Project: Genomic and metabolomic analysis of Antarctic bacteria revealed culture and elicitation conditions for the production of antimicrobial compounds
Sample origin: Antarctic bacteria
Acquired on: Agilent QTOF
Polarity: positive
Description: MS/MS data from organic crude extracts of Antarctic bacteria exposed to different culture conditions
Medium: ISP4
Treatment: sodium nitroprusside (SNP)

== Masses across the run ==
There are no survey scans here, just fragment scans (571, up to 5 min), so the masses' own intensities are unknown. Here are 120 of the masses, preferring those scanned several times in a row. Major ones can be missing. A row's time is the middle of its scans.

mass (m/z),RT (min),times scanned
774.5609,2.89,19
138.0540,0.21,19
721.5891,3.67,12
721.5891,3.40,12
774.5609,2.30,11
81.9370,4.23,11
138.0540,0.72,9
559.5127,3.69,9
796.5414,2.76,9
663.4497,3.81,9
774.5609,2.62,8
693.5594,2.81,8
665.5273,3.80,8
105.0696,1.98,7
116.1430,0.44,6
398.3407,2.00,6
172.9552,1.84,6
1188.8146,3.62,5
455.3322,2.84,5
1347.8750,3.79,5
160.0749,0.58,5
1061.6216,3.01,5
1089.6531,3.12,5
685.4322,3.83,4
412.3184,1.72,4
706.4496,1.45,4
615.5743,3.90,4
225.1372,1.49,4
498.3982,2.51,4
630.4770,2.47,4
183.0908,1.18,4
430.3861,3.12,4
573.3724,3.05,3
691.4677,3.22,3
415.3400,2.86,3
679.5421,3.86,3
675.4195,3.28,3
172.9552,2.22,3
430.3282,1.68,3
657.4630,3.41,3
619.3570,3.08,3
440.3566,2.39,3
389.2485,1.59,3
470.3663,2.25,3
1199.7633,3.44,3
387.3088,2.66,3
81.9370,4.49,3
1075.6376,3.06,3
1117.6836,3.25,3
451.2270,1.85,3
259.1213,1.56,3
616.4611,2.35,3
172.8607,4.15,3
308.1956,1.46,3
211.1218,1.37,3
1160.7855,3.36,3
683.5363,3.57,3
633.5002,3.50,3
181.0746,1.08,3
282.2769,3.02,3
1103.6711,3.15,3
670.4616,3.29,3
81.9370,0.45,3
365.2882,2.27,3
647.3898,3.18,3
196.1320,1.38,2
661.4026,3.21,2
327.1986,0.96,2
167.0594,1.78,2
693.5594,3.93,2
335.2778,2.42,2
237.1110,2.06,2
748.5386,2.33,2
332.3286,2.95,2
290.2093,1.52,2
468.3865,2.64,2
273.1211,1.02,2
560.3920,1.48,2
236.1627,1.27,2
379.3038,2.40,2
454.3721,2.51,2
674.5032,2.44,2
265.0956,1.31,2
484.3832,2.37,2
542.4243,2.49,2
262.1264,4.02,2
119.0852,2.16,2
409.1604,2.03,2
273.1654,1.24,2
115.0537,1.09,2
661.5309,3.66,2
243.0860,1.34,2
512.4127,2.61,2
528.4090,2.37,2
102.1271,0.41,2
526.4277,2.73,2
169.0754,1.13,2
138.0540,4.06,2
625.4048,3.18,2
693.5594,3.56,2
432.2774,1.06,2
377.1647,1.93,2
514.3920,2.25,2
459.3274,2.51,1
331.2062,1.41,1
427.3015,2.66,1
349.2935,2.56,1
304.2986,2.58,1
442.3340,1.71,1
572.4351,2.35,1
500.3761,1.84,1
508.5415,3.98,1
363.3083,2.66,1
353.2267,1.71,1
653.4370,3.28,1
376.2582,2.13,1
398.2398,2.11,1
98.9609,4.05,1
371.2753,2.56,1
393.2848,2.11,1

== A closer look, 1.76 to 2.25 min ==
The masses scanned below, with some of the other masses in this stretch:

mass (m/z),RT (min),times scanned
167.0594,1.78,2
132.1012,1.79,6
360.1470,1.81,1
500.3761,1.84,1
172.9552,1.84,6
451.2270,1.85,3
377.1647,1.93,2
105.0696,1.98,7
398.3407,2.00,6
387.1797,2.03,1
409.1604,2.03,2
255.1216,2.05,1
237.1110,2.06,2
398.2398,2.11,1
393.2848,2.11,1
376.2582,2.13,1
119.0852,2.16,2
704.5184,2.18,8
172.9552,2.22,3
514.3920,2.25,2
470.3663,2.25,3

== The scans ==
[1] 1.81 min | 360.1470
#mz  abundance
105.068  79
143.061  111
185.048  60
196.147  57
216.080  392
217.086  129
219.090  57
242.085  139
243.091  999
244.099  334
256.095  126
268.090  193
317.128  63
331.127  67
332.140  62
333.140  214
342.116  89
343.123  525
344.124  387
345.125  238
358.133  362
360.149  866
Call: Ion formula probably C25H18N3+.
Possible structures for C25H17N3 [M+H]+ (probability):
Turbomycin A, C1=Nc2ccccc2C1=C(c1c[nH]c2ccccc12)c1c[nH]c2ccccc12 0.38
something else 0.62
Assigned peaks:
m/z 360.149 C25H18N3+ precursor
m/z 343.123 C25H15N2+ loss of NH3
m/z 333.140 C24H17N2+ loss of HCN
m/z 243.091 C17H11N2+
m/z 219.090 C15H11N2+
m/z 216.080 C16H10N+
m/z 143.061 C9H7N2+
m/z 105.068 C8H9+

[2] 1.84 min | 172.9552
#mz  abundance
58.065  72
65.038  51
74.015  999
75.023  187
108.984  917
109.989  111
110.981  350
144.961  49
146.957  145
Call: Ion formula probably C7H3Cl2O+.
Possible structures for C7H4Cl2O2 [M+H-H2O]+ (probability):
2,6-dichlorobenzoic acid, O=C(O)c1c(Cl)cccc1Cl 0.45
something else 0.55
Assigned peaks:
m/z 144.961 C6H3Cl2+ loss of CO

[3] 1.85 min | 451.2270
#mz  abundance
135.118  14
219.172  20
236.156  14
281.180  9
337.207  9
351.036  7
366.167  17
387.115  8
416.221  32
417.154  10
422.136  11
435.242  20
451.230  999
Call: The ion is C22H36NaO8+. Another ion of the same compound would help confirm this.

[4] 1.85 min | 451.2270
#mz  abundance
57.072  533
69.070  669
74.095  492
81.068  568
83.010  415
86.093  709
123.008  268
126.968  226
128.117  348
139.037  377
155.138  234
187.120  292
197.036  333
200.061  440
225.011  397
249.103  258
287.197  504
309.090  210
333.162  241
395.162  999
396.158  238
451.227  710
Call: The ion is C22H36NaO8+. Another ion of the same compound would help confirm this.

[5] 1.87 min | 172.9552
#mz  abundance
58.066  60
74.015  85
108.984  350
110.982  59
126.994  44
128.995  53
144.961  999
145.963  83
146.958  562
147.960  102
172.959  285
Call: Reads as inorganic or metal-containing ion.

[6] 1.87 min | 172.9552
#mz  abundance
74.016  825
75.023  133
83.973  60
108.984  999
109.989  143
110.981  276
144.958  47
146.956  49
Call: Ion formula probably C7H3Cl2O+.
Possible structures for C7H4Cl2O2 [M+H-H2O]+ (probability):
2,6-dichlorobenzoic acid, O=C(O)c1c(Cl)cccc1Cl 0.45
something else 0.55

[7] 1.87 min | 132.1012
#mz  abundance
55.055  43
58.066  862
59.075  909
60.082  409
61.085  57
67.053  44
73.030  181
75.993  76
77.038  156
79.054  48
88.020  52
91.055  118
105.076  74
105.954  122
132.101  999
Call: The ion is C6H14NO2+. A better scan would help confirm this.

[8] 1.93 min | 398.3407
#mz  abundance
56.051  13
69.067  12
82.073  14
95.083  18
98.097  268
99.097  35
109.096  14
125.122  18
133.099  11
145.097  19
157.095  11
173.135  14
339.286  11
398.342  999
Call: Tentatively Solanidine, CC1CCC2C(C)C3C(CC4C5CC=C6CC(O)CCC6(C)C5CCC43C)N2C1 (C27H43NO, [M+H]+). Class: Steroids and steroid derivatives. A better scan would help confirm this.
Possible structures for C27H43NO [M+H]+ (probability):
Solanidine, CC1CCC2C(C)C3C(CC4C5CC=C6CC(O)CCC6(C)C5CCC43C)N2C1 0.54
CC1CCC2C(C)C3C(CC4C5CCC6=CC(O)CCC6(C)C5CCC43C)N2C1 0.10
Veralinine, CC1CCC(C(C)C2(C)CCC3C2=CCC2C3CC=C3CC(O)CCC32C)NC1 0.03
something else 0.33
Assigned peaks:
m/z 398.342 C27H44NO+ precursor
m/z 133.099 C10H13+
m/z 98.097 C6H12N+
m/z 56.051 C3H6N+

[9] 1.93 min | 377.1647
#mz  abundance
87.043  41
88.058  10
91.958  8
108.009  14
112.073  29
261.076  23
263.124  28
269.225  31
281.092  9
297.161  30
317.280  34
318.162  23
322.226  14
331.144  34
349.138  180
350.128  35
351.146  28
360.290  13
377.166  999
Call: Ion formula probably C24H26O2P+. A better scan would help confirm this.

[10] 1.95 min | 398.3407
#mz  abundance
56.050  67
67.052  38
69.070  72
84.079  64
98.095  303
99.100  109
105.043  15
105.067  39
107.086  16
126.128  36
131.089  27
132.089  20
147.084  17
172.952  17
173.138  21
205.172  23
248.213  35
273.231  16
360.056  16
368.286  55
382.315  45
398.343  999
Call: Tentatively Solanidine, CC1CCC2C(C)C3C(CC4C5CC=C6CC(O)CCC6(C)C5CCC43C)N2C1 (C27H43NO, [M+H]+). Class: Steroids and steroid derivatives.
Possible structures (probability):
Solanidine, CC1CCC2C(C)C3C(CC4C5CC=C6CC(O)CCC6(C)C5CCC43C)N2C1 as [M+H]+ 0.58
CC1CCC2C(C)C3C(CC4C5CCC6=CC(O)CCC6(C)C5CCC43C)N2C1 as [M+H]+ 0.11
Teinemine, CC1CCC(C(C)C2C(O)CC3C4CC=C5CC(O)CCC5(C)C4CCC32C)NC1 as [M+H-H2O]+ 0.03
something else 0.28
Assigned peaks:
m/z 398.343 C27H44NO+ precursor
m/z 126.128 C8H16N+
m/z 107.086 C8H11+
m/z 98.095 C6H12N+
m/z 84.079 C5H10N+
m/z 69.070 C5H9+
m/z 56.050 C3H6N+

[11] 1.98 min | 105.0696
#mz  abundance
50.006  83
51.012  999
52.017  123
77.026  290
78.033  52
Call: Ion formula probably C8H9+. Much of the strong signal is not assigned to this ion.

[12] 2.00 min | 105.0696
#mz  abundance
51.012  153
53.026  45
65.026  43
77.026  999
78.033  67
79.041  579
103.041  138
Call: The ion is C8H9+. A better scan would help confirm this. Much of the strong signal is not assigned to this ion.

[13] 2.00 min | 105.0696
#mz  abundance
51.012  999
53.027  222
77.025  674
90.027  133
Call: Ion formula probably C8H9+. Much of the strong signal is not assigned to this ion.

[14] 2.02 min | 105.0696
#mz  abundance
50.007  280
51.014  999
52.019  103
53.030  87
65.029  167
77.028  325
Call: Ion formula probably C8H9+. Much of the strong signal is not assigned to this ion.

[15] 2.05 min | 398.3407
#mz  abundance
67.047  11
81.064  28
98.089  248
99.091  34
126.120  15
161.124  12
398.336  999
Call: The ion is C27H44NO+. A better scan would help confirm this.

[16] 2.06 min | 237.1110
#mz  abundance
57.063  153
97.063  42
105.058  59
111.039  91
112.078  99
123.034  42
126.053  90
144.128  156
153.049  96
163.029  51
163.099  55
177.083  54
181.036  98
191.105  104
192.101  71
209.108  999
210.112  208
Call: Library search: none. Tentative formulas, best first: C14H13N4+, score 0.12. Losses from the precursor: CH2O2 to 191.105.

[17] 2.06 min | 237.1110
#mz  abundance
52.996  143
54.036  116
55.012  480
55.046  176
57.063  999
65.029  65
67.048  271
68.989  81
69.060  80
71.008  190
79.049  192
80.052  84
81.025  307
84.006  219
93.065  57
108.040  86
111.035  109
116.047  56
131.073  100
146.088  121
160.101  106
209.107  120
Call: Ion formula probably C13H17O4+. Another ion of the same compound would help confirm this. Much of the strong signal is not assigned to this ion.

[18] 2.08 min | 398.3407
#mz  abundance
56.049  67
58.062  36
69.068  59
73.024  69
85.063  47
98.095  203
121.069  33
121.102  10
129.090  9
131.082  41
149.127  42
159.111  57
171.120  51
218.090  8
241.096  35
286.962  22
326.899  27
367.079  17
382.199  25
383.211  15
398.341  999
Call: Tentatively Solanidine, CC1CCC2C(C)C3C(CC4C5CC=C6CC(O)CCC6(C)C5CCC43C)N2C1 or a related isomer (C27H43NO, [M+H]+).

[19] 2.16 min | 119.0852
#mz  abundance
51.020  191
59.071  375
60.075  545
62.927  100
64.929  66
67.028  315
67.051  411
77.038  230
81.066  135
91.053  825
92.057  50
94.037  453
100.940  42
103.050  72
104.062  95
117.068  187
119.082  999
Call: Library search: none. No formula scored well. Losses from the precursor: C3H6 to 77.038.

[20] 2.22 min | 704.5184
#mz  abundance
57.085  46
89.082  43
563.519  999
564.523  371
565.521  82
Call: Ion formula probably C34H74NO13+. A better scan would help confirm this.

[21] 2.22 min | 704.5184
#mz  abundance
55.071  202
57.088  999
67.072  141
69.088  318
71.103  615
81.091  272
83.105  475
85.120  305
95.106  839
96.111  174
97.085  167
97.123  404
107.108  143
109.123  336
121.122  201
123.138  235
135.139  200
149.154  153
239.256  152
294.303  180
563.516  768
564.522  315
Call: The ion is C38H75NO8P+. A better scan would help confirm this. Much of the strong signal is not assigned to this ion.

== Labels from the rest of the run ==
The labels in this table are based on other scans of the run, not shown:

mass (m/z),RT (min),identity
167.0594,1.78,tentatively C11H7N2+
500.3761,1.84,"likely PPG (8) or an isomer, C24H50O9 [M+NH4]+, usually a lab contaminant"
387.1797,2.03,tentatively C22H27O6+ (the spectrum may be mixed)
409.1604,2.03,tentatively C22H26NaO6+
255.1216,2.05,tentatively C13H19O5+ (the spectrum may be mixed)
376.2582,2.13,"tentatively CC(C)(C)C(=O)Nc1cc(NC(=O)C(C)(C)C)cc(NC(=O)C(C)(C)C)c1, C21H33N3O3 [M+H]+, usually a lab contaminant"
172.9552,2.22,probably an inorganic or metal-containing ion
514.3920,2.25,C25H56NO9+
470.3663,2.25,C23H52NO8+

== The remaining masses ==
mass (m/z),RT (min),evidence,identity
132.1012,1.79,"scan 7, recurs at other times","probably C6H14NO2+ (perhaps background, or a peak's tail)"
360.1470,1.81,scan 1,tentatively C25H18N3+
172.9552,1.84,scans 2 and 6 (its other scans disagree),tentatively C7H3Cl2O+
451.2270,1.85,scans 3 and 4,probably C22H36NaO8+
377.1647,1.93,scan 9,tentatively C24H26O2P+
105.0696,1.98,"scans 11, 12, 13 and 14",tentatively C8H9+ (the spectrum may be mixed)
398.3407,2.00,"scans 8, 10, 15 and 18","tentatively Solanidine, C27H43NO [M+H]+"
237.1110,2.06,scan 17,tentatively C13H17O4+ (the spectrum may be mixed)
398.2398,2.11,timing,"probably [M+Na]+ of the molecule that gives 376.2582 (C21H33N3O3), usually a lab contaminant"
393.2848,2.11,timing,"probably [M+NH4]+ of the molecule that gives 376.2582 (C21H33N3O3), usually a lab contaminant"
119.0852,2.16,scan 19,not assigned
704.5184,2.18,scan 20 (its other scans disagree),tentatively C34H74NO13+

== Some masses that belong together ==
- At 2.13 min, 3 masses probably come from one molecule, tentatively CC(C)(C)C(=O)Nc1cc(NC(=O)C(C)(C)C)cc(NC(=O)C(C)(C)C)c1 (C21H33N3O3), usually a lab contaminant: 376.2582 [M+H]+, 398.2398 [M+Na]+ and 393.2848 [M+NH4]+.